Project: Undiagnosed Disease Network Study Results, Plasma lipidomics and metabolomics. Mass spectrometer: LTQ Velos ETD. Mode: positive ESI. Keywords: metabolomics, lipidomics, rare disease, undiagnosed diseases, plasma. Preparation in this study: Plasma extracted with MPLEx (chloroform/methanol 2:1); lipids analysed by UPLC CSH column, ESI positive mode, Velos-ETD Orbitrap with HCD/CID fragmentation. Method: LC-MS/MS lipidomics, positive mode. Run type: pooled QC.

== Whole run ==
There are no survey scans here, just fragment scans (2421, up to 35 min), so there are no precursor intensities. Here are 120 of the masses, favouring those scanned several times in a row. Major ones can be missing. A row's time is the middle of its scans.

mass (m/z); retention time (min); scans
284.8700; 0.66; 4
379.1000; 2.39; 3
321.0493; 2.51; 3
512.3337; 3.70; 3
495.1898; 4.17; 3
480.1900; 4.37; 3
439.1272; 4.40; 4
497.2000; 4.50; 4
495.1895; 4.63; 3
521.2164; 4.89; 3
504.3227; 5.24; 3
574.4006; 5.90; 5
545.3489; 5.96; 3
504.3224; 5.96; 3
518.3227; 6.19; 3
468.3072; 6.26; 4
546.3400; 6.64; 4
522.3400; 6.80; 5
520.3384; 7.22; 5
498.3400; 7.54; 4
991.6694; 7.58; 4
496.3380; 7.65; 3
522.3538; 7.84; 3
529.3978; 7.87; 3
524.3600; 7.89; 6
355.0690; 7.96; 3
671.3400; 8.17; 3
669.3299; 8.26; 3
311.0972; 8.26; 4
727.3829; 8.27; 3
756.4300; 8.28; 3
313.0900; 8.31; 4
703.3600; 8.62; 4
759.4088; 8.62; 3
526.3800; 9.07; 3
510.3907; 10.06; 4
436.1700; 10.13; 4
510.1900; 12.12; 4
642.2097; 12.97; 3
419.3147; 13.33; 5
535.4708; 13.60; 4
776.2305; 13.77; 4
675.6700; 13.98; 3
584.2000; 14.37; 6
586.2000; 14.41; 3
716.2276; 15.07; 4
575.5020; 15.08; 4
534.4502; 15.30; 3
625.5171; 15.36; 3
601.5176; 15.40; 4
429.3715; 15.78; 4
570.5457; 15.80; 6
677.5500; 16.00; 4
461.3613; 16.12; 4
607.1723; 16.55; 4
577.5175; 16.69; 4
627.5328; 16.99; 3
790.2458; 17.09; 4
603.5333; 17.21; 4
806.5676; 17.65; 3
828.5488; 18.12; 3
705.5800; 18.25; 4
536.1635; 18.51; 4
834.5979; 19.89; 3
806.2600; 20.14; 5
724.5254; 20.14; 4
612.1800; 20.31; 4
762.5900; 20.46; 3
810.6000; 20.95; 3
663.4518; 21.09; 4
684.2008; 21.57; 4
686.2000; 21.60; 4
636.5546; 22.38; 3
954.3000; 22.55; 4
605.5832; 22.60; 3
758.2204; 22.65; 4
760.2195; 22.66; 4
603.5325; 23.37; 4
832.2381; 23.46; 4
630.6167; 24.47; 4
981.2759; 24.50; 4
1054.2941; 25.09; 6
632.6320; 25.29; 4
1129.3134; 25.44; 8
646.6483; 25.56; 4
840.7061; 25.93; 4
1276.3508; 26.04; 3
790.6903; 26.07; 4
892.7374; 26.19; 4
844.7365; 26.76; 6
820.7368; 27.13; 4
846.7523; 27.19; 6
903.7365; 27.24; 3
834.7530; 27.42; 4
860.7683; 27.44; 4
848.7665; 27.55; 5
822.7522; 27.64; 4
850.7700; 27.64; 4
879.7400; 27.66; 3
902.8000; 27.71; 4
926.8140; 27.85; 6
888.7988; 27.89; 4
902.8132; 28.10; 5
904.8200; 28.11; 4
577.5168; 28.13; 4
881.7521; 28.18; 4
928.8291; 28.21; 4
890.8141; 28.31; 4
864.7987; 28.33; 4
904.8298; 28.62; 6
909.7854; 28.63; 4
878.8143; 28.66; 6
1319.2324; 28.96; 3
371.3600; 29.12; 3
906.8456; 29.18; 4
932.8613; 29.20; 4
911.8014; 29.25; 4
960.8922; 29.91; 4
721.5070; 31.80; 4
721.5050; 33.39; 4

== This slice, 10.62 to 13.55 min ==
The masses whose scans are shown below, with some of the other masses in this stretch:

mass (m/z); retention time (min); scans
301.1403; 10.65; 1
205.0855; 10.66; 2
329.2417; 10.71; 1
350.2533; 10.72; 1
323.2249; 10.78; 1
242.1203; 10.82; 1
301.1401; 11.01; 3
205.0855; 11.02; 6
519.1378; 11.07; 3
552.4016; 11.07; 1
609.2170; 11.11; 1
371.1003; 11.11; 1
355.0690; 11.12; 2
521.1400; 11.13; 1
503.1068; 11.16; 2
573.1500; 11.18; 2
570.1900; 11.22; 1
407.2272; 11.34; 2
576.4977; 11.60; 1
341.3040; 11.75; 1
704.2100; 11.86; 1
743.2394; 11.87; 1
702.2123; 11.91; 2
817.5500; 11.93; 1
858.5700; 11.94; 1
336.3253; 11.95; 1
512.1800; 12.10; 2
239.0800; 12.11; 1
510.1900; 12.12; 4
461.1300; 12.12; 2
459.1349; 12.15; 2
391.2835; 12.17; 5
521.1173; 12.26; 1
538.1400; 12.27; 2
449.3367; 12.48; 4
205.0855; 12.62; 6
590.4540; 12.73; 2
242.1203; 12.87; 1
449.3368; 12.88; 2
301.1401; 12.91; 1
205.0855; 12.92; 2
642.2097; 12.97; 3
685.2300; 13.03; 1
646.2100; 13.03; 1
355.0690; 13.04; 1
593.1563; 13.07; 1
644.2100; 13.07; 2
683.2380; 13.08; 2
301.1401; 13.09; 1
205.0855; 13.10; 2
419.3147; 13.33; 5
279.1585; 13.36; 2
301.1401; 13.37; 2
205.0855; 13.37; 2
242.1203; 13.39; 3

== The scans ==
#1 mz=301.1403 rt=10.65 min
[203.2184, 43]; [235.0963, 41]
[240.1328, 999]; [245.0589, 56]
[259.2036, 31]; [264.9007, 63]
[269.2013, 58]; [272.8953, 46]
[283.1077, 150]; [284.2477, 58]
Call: Tentative composition C16H22NaO4+.

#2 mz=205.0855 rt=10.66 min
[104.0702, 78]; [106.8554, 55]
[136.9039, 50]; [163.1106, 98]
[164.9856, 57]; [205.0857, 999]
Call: Tentative composition C12H13O3+.

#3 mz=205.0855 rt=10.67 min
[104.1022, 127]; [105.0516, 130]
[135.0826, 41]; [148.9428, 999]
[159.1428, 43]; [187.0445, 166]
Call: Tentative composition C12H13O3+. A better scan would help confirm this. Much of the strong signal is not assigned to this ion.

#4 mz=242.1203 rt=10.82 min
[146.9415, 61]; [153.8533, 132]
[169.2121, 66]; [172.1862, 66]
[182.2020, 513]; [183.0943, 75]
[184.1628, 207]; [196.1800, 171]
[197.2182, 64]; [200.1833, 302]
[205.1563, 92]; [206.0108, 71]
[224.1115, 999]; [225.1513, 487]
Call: Tentative composition C12H20NO2S+. A better scan would help confirm this. Much of the strong signal is not assigned to this ion.

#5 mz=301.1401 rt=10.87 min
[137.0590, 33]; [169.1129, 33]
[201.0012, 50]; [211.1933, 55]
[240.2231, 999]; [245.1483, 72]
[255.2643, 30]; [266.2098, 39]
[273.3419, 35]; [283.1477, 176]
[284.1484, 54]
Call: Tentative composition C16H22NaO4+. A better scan would help confirm this.

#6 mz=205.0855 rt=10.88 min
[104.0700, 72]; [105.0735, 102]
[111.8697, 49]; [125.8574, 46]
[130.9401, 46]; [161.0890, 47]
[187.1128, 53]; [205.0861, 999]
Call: Tentative composition C12H13O3+. A better scan would help confirm this.

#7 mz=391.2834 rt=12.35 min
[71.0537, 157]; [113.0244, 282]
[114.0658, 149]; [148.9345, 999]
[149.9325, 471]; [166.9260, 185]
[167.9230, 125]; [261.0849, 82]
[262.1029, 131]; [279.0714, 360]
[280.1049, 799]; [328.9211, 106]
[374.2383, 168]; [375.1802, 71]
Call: Tentative composition C24H39O4+. A better scan would help confirm this. Much of the strong signal is not assigned to this ion.

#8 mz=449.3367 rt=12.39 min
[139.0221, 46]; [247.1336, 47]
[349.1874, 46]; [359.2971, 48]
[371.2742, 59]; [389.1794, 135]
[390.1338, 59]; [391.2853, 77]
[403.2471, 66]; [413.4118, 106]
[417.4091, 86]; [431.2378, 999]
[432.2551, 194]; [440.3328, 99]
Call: Tentative composition C26H45N2O4+. A better scan would help confirm this. Much of the strong signal is not assigned to this ion.

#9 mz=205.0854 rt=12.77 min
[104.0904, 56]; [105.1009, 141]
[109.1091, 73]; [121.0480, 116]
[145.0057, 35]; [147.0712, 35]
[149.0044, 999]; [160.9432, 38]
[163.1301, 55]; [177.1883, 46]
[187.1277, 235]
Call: Tentative composition C12H13O3+. A better scan would help confirm this. Much of the strong signal is not assigned to this ion.

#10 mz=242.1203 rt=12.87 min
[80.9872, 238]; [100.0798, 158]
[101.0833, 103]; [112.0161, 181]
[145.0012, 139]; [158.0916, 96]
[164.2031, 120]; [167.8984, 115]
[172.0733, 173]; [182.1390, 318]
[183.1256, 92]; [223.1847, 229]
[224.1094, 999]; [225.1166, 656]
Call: Tentative composition C12H20NO2S+.

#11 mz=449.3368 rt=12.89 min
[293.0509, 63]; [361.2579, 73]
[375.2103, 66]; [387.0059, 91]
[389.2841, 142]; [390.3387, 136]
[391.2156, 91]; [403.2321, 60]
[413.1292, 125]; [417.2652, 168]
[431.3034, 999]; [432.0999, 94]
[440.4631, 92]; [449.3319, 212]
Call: Tentative composition C26H45N2O4+. A better scan would help confirm this.
Assigned peaks:
- 431.3034 C26H41NO4+•
- 449.3319 C26H45N2O4+ (precursor)

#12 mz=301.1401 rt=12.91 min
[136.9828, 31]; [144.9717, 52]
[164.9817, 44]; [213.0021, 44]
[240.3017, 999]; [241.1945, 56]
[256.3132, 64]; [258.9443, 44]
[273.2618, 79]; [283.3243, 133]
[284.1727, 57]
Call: Tentative composition C16H22NaO4+. A better scan would help confirm this.

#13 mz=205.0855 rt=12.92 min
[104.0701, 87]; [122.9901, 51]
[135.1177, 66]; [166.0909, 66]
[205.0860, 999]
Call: Tentative composition C12H13O3+. A better scan would help confirm this.

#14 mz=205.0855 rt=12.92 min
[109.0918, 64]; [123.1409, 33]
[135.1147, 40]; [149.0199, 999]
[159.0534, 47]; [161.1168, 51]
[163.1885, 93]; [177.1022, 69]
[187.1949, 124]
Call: Tentative composition C12H13O3+. A better scan would help confirm this. Much of the strong signal is not assigned to this ion.

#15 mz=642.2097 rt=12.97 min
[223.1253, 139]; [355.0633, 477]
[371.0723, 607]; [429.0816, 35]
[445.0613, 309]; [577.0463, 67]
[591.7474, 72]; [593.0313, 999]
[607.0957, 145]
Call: Likely siloxane background ion. A better scan would help confirm this.

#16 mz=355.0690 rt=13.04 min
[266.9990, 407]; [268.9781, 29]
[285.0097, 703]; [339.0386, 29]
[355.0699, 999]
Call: Likely siloxane background ion.

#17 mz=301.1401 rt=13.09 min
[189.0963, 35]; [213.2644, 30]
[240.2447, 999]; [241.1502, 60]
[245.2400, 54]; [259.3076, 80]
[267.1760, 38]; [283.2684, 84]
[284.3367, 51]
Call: The ion is C16H22NaO4+. This ion alone may not settle the call.

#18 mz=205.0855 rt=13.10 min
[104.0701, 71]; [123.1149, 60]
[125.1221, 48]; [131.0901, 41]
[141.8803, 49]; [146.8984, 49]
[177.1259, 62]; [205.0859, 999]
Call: Tentative composition C12H13O3+. A better scan would help confirm this.

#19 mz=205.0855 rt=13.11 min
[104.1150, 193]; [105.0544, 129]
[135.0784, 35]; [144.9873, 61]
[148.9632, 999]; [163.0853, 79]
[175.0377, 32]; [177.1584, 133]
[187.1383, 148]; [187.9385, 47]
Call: Tentative composition C12H13O3+. A better scan would help confirm this. Much of the strong signal is not assigned to this ion.

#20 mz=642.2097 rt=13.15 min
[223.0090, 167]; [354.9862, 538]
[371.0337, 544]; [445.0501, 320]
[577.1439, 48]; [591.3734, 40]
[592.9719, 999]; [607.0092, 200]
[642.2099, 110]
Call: Likely siloxane background ion. A better scan would help confirm this.

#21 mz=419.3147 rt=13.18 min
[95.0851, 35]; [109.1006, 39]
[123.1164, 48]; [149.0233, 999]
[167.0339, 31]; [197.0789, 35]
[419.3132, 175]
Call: [M+H]+ of C26H42O4; a weak lead is Diisononyl phthalate, CC(C)CCCCCCOC(=O)c1ccccc1C(=O)OCCCCCCC(C)C or something close to it. Likely class: Benzene and substituted derivatives.
Assigned peaks:
- 123.1164 C9H15+
- 149.0233 C8H5O3+
- 419.3132 C26H43O4+ (precursor)

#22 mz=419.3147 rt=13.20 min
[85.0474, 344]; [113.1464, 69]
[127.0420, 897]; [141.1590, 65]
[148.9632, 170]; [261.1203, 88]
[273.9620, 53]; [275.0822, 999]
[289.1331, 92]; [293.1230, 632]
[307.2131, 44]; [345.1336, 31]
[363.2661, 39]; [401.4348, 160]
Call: The ion is C26H43O4+. A better scan would help confirm this. Much of the strong signal is not assigned to this ion.

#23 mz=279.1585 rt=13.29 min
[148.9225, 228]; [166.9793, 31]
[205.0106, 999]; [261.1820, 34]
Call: Tentative composition C16H23O4+. Much of the strong signal is not assigned to this ion.

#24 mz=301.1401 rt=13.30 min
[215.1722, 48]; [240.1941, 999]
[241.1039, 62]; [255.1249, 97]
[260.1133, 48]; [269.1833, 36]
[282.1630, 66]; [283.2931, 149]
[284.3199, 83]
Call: The ion is C16H22NaO4+. This ion alone may not settle the call.

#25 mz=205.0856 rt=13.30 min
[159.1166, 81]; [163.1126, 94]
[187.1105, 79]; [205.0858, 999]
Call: Tentative composition C12H13O3+. A better scan would help confirm this.

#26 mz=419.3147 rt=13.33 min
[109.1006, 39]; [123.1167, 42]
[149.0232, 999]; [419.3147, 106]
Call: [M+H]+ of C26H42O4; a weak lead is Diisononyl phthalate, CC(C)CCCCCCOC(=O)c1ccccc1C(=O)OCCCCCCC(C)C or something close to it.
Assigned peaks:
- 123.1167 C9H15+
- 149.0232 C8H5O3+
- 419.3147 C26H43O4+ (precursor)

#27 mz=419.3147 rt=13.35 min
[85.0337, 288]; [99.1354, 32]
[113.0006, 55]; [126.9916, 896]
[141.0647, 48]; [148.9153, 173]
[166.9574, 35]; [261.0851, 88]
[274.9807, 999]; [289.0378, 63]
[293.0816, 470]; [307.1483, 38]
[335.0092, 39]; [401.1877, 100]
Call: The ion is C26H43O4+. A better scan would help confirm this. Much of the strong signal is not assigned to this ion.

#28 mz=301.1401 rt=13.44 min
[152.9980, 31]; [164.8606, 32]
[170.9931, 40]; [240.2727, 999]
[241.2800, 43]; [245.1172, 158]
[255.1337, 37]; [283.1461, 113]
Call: The ion is C16H22NaO4+. This ion alone may not settle the call.

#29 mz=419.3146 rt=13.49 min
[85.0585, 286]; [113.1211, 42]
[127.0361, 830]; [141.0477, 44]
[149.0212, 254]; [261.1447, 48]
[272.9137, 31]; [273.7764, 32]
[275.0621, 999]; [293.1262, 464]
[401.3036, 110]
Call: The ion is C26H43O4+. A better scan would help confirm this. Much of the strong signal is not assigned to this ion.

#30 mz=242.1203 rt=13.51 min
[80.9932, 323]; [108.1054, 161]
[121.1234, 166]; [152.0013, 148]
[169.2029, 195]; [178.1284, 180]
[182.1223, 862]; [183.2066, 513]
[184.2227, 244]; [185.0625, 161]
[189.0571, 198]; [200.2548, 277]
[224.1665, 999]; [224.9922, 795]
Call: Tentative composition C12H20NO2S+. A better scan would help confirm this. Much of the strong signal is not assigned to this ion.

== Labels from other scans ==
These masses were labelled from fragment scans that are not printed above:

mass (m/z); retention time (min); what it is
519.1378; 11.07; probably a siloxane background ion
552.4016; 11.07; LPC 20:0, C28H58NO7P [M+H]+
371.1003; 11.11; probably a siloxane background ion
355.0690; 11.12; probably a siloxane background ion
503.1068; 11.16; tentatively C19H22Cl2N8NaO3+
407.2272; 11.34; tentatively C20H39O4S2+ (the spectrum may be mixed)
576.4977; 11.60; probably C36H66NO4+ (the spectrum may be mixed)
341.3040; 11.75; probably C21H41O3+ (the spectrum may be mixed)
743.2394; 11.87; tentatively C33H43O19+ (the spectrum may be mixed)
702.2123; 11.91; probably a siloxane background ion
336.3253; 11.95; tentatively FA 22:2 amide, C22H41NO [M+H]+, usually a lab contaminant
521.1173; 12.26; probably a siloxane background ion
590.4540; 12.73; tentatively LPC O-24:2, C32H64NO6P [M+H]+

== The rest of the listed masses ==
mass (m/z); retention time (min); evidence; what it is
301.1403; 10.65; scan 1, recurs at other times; tentatively C16H22NaO4+ (perhaps background, or a peak's tail)
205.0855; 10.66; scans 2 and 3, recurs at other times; tentatively C12H13O3+ (perhaps background, or a peak's tail)
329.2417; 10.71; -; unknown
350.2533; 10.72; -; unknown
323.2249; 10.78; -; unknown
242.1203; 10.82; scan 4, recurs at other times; tentatively C12H20NO2S+ (the spectrum may be mixed) (perhaps background, or a peak's tail)
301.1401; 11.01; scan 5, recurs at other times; tentatively C16H22NaO4+ (perhaps background, or a peak's tail)
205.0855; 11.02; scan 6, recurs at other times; tentatively C12H13O3+ (perhaps background, or a peak's tail)
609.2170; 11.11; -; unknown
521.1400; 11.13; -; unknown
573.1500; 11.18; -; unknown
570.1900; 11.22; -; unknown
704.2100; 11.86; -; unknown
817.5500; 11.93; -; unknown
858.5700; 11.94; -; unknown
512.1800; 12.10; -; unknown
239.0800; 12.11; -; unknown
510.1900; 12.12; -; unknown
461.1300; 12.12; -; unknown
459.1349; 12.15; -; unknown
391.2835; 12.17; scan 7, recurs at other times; tentatively C24H39O4+ (the spectrum may be mixed) (perhaps background, or a peak's tail)
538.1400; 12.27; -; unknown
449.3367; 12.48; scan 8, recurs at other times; tentatively C26H45N2O4+ (the spectrum may be mixed) (perhaps background, or a peak's tail)
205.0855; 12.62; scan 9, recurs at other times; tentatively C12H13O3+ (the spectrum may be mixed) (perhaps background, or a peak's tail)
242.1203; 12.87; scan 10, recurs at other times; tentatively C12H20NO2S+ (perhaps background, or a peak's tail)
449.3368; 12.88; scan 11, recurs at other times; tentatively C26H45N2O4+ (perhaps background, or a peak's tail)
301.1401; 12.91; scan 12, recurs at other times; tentatively C16H22NaO4+ (perhaps background, or a peak's tail)
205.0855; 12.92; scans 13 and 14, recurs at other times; tentatively C12H13O3+ (perhaps background, or a peak's tail)
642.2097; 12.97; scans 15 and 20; probably a siloxane background ion
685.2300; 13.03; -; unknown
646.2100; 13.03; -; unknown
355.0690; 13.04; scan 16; probably a siloxane background ion
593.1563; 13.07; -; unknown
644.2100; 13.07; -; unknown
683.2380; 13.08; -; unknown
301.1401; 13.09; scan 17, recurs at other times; probably C16H22NaO4+ (perhaps background, or a peak's tail)
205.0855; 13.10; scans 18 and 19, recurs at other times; tentatively C12H13O3+ (perhaps background, or a peak's tail)
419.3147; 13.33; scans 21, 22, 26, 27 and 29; tentatively Diisononyl phthalate or an isomer, C26H42O4 [M+H]+, usually a lab contaminant
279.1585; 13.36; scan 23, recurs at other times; tentatively C16H23O4+ (the spectrum may be mixed) (perhaps background, or a peak's tail)
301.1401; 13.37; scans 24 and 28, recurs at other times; probably C16H22NaO4+ (perhaps background, or a peak's tail)
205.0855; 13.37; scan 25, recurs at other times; tentatively C12H13O3+ (perhaps background, or a peak's tail)
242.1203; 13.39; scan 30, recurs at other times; tentatively C12H20NO2S+ (the spectrum may be mixed) (perhaps background, or a peak's tail)